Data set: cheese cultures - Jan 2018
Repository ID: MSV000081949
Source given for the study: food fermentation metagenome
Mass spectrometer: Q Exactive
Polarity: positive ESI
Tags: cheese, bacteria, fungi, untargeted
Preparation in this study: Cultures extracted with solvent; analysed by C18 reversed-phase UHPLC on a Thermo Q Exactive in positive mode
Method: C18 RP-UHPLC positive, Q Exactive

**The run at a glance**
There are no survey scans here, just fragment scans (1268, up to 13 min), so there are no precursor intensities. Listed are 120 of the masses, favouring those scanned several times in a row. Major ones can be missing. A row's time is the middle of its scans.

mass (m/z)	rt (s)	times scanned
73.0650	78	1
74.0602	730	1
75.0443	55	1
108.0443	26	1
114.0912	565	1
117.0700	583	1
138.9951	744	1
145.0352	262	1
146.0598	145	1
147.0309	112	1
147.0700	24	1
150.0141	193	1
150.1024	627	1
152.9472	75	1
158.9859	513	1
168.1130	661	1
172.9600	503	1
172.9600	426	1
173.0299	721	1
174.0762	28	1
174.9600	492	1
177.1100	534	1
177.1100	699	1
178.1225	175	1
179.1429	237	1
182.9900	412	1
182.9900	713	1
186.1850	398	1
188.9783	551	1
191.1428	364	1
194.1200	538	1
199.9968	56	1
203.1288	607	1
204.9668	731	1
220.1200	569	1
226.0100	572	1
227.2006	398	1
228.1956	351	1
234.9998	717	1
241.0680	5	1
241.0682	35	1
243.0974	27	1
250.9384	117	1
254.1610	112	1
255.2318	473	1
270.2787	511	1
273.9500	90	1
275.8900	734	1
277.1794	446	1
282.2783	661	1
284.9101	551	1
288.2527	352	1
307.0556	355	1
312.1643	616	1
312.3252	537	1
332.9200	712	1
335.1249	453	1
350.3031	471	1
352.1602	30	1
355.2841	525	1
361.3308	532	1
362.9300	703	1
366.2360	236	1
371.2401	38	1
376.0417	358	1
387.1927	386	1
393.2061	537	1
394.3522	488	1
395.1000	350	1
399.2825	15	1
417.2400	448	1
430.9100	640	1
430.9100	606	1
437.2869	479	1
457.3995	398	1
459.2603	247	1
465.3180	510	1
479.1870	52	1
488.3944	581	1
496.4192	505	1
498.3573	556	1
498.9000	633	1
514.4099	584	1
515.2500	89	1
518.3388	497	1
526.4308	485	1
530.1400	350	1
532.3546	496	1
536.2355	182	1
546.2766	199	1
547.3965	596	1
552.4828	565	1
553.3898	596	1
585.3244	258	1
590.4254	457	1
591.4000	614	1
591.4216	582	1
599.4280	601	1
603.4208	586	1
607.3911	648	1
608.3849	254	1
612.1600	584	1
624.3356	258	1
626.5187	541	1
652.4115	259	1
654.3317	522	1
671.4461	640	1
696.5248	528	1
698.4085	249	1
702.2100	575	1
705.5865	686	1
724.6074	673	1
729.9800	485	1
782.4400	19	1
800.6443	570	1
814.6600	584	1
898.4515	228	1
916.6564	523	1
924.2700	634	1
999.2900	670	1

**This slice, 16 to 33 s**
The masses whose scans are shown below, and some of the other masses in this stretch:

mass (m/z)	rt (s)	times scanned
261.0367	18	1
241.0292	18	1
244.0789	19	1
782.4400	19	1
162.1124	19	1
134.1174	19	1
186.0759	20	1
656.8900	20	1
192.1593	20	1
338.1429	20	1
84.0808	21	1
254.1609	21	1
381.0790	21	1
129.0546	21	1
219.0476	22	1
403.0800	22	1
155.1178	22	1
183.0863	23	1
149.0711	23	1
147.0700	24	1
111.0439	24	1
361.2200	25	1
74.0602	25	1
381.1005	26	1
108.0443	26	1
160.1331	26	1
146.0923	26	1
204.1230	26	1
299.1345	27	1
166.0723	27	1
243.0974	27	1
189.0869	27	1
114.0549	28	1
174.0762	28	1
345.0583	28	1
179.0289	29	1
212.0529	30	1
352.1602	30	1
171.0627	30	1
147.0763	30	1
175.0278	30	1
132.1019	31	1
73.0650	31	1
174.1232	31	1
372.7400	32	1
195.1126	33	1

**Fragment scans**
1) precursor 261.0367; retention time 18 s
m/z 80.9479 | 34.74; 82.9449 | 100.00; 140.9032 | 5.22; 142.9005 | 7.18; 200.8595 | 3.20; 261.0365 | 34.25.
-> Tentative composition C6H14O9P+. Some main peaks are unassigned, so the spectrum may be mixed.

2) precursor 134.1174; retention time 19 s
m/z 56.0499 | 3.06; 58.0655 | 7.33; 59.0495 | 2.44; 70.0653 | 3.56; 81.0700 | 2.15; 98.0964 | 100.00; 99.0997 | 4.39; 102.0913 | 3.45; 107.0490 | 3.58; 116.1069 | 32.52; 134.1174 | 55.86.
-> [M+H]+ of Diisopropanolamine (C6H15NO2); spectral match. CC(O)CNCC(C)O

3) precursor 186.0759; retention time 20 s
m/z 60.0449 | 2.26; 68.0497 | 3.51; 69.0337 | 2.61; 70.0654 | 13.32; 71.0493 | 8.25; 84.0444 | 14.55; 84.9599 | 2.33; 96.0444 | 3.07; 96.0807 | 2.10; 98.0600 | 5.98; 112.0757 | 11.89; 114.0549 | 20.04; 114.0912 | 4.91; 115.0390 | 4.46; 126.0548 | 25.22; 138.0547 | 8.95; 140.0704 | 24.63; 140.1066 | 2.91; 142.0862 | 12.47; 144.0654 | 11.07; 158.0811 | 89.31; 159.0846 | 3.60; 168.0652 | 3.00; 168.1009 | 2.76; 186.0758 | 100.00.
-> Composition C8H12NO4+; not identified further. Confidence 1.00.

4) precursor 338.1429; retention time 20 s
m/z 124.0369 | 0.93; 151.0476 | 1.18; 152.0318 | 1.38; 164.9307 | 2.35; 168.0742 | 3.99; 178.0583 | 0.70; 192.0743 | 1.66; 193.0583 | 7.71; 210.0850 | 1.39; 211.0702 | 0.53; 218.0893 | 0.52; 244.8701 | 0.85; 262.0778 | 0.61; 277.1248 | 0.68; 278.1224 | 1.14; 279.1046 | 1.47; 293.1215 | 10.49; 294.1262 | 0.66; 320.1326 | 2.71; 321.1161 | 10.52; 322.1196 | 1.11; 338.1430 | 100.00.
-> Ion C12H21N5NaO5+, likely [M+Na]+ of C12H21N5O5; structure open. Confidence 0.99. Likely class: Carboxylic acids and derivatives.
Candidates for C12H21N5O5 [M+Na]+, with the chance of each:
54% N2-Acetyl-glutaminyl-glutamamide, CC(=O)NC(CCC(N)=O)C(=O)NC(CCC(N)=O)C(N)=O
46% other

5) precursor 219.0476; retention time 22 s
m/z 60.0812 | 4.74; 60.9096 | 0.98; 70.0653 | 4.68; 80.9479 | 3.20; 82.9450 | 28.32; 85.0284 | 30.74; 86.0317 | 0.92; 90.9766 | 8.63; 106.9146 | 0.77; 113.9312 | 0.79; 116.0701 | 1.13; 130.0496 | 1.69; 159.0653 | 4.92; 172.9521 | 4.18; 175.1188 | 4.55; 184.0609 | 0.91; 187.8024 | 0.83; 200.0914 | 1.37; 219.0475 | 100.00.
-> Not annotated.

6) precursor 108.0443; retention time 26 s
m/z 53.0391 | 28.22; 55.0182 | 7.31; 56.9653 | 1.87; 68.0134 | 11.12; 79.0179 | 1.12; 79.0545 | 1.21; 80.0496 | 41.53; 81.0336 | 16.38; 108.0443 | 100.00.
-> Tentative composition C6H6NO+. Confidence 0.86.

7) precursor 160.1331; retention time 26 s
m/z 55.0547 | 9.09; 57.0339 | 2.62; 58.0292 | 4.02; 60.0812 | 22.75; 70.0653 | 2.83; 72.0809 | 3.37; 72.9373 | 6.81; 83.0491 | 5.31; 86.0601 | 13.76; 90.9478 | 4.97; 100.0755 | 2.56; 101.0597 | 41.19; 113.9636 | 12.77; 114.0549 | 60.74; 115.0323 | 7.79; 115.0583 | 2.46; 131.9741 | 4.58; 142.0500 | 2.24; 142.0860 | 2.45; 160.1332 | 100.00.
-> Precursor loses C3H9N to 101.0597. Composition C8H18NO2+; not identified further.

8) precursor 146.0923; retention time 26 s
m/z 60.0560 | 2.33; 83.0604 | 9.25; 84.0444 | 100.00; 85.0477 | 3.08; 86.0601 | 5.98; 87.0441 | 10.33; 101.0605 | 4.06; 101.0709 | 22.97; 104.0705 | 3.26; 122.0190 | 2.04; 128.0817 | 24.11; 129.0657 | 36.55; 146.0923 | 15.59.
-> Composition C5H12N3O2+; not identified further. Confidence 1.00.

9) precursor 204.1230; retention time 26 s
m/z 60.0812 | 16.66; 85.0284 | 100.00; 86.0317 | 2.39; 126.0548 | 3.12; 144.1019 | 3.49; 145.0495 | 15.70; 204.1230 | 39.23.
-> C9H18NO4, seen as [M]+. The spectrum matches Acetylcarnitine, C(=O)(O)CC(C[N+](C)(C)C)OC(C)=O (MSI level 2). Belongs to Lipids and lipid-like molecules > Fatty Acyls.

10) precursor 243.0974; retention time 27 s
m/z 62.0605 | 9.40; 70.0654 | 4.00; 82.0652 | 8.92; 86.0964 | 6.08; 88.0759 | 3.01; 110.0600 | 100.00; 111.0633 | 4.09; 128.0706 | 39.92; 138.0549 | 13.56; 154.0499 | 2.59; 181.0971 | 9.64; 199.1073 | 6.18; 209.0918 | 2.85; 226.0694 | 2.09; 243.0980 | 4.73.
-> Composition C10H15N2O5+; not identified further. Confidence 0.99.

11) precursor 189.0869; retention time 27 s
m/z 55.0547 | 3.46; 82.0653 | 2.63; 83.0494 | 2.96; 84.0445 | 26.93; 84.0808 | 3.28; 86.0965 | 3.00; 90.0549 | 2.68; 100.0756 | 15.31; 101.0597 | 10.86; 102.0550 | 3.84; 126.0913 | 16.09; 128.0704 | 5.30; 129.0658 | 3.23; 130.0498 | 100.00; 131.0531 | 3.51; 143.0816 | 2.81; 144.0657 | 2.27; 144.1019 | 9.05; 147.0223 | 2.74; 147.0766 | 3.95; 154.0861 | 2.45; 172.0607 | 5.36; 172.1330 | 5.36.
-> [M+H]+ of C7H12N2O4, probably Aceglutamide, CC(=O)NC(CCC(N)=O)C(=O)O. Confidence 0.75. Likely class: Carboxylic acids and derivatives.
Candidates for C7H12N2O4 [M+H]+, with the chance of each:
75% Aceglutamide, CC(=O)NC(CCC(N)=O)C(=O)O
25% other

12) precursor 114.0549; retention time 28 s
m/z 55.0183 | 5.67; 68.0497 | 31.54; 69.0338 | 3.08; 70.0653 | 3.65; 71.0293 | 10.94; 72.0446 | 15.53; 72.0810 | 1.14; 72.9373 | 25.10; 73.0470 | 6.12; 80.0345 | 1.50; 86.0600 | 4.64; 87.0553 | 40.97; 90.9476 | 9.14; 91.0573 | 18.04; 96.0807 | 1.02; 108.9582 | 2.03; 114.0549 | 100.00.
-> Precursor loses CO to 86.0600, C2H2O to 72.0446, CH2O2 to 68.0497. Ion C5H8NO2+, likely [M+H]+ of C5H7NO2; structure open.

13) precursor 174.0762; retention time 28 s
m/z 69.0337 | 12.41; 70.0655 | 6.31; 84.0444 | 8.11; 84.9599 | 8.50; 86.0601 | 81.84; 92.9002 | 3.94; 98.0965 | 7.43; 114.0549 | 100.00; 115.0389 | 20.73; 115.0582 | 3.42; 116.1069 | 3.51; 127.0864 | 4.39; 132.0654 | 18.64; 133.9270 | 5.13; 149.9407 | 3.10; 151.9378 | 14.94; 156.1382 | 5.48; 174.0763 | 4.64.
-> Ion C7H12NO4+, likely [M+H]+ of C7H11NO4; structure open. Confidence 0.92.

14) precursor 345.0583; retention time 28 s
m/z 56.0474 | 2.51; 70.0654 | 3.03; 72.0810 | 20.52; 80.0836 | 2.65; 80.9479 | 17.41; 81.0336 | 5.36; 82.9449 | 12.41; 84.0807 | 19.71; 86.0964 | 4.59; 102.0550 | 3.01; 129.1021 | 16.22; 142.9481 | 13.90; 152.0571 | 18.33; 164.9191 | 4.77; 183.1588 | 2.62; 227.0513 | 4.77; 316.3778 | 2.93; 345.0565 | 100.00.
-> Low-mass fragments fit 129.1021 C6H13N2O+, 86.0964 C5H12N+, 84.0807 C5H10N+, 81.0336 C5H5O+, 72.0810 C4H10N+. Commonly read as 86.0964 (leucine or isoleucine immonium), 84.0807 (lysine or pipecolate immonium), though other structures fit. Ranked ion formulas (unconfirmed): C14H13N6OS2+ 0.09.

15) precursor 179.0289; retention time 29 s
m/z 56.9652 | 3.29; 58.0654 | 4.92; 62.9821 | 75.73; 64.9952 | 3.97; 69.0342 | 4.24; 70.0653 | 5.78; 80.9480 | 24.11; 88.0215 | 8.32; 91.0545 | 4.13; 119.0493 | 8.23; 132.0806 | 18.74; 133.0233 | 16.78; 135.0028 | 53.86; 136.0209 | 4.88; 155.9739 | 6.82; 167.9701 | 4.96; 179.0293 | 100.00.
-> Precursor loses CH2O2 to 133.0233. Low-mass fragments fit 91.0545 C7H7+.

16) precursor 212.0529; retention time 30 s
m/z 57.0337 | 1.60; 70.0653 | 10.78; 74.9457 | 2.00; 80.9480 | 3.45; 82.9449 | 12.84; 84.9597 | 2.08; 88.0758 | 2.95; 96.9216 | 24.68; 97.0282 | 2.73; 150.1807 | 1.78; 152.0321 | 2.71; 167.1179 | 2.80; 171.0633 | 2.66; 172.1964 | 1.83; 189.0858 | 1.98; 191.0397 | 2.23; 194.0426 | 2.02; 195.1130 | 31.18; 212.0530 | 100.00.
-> Composition C7H11NNaO5+; not identified further. This ion alone may not settle the call.

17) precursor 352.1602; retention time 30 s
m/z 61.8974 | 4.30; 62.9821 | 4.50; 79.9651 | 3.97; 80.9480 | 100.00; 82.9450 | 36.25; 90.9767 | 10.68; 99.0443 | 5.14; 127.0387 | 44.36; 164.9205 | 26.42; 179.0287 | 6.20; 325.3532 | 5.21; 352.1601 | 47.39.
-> Tentative composition C14H26NO9+. The call may need more than this one scan. Some main peaks are unassigned, so the spectrum may be mixed.

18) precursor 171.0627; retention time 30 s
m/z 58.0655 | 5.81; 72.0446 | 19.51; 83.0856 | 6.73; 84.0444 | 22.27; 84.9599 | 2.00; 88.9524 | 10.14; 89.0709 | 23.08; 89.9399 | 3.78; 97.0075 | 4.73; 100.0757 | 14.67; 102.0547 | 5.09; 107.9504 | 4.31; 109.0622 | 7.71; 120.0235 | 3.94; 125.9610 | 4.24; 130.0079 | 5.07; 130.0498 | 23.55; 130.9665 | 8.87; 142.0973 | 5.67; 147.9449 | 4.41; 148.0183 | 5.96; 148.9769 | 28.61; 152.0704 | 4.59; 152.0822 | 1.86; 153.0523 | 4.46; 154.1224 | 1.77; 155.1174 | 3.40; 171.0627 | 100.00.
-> Precursor loses H2O to 153.0523. Tentative composition C6H12NaO4+. The call may need more than this one scan.

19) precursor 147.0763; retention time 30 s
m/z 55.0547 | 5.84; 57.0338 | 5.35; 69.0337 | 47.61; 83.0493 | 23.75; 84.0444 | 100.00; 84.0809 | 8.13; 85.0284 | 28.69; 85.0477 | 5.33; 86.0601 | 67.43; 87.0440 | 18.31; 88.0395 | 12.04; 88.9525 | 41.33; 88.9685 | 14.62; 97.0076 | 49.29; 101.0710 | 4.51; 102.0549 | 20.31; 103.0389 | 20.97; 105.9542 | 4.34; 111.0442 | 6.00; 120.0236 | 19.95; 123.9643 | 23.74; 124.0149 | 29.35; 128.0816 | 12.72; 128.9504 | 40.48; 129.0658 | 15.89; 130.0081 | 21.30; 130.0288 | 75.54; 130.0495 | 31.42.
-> Composition C5H11N2O3+; not identified further. Confidence 1.00.
Candidates for C5H10N2O3 [M+H]+, with the chance of each:
8% Glutamine, NC(=O)CCC(N)C(=O)O
3% 4-Ureido-butyric acid, NC(=O)NCCCC(=O)O
89% other

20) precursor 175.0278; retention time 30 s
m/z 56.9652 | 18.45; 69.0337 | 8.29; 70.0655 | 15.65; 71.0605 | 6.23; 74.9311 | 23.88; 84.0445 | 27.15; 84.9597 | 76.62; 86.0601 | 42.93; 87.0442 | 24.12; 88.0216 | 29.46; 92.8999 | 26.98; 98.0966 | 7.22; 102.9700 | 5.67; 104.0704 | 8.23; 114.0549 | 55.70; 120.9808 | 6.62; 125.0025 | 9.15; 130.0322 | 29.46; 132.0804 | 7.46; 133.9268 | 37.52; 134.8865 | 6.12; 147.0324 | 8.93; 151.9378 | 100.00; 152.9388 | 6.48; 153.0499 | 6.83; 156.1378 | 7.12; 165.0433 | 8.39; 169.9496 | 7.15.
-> Low-mass fragments fit 114.0549 C5H8NO2+, 87.0442 C4H7O2+, 86.0601 C4H8NO+, 84.0445 C4H6NO+, 70.0655 C4H8N+. Commonly read as 84.0445 (glutamate or glutamine fragment), 70.0655 (proline immonium), though other structures fit.

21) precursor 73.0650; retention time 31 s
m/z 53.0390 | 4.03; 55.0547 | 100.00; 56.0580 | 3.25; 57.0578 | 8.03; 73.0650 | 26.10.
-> Precursor loses H2O to 55.0547. Tentative composition C4H9O+. Confidence 0.83.
Candidates for C4H8O [M+H]+, with the chance of each:
18% 2-methylpropanal, CC(C)C=O
14% Butanone, CCC(C)=O
6% Butanal, CCCC=O
62% other

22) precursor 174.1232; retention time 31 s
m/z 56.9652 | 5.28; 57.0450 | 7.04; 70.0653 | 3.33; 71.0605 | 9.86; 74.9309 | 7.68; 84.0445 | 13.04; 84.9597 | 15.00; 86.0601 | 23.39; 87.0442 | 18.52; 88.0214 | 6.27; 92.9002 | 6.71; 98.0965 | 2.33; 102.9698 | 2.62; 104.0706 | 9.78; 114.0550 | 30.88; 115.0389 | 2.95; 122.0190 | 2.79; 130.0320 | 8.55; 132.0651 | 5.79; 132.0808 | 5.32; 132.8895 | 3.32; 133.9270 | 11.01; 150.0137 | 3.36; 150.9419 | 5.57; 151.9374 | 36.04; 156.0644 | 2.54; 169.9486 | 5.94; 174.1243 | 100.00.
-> Low-mass fragments fit 114.0550 C5H8NO2+, 87.0442 C4H7O2+, 86.0601 C4H8NO+, 84.0445 C4H6NO+, 71.0605 C3H7N2+. Commonly read as 84.0445 (glutamate or glutamine fragment), though other structures fit.

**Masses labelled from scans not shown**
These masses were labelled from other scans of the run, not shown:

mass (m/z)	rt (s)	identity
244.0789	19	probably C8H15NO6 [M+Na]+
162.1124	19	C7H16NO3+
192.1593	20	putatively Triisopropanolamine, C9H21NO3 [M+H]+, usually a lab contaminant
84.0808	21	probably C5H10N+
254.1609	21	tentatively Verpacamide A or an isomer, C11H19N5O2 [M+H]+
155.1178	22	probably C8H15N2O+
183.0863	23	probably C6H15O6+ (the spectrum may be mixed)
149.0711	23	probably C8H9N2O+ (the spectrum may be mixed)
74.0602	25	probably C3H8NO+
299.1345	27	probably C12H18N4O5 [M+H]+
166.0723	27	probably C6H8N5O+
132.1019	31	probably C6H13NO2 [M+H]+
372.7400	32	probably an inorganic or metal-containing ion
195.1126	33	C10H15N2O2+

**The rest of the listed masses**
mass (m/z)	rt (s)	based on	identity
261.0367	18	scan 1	tentatively C6H14O9P+ (the spectrum may be mixed)
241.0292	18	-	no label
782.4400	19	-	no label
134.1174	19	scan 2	putatively Diisopropanolamine, C6H15NO2 [M+H]+, usually a lab contaminant
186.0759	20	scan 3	C8H12NO4+
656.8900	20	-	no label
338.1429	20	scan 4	probably C12H21N5O5 [M+Na]+
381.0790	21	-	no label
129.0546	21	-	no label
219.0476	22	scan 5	no label
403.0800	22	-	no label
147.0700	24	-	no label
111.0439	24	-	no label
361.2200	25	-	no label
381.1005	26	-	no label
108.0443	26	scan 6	tentatively C6H6NO+
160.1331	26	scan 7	probably C8H18NO2+
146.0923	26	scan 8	C5H12N3O2+
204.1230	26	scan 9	putatively Acetylcarnitine, C9H18NO4 [M]+
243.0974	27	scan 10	C10H15N2O5+
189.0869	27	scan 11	likely Aceglutamide, C7H12N2O4 [M+H]+
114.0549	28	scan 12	probably C5H7NO2 [M+H]+
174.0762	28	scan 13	probably C7H11NO4 [M+H]+
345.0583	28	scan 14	no label
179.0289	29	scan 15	no label
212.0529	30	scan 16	probably C7H11NNaO5+
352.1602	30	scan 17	tentatively C14H26NO9+ (the spectrum may be mixed)
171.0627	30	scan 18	tentatively C6H12NaO4+
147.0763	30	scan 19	C5H11N2O3+
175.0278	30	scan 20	no label
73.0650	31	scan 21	tentatively C4H9O+
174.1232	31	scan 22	no label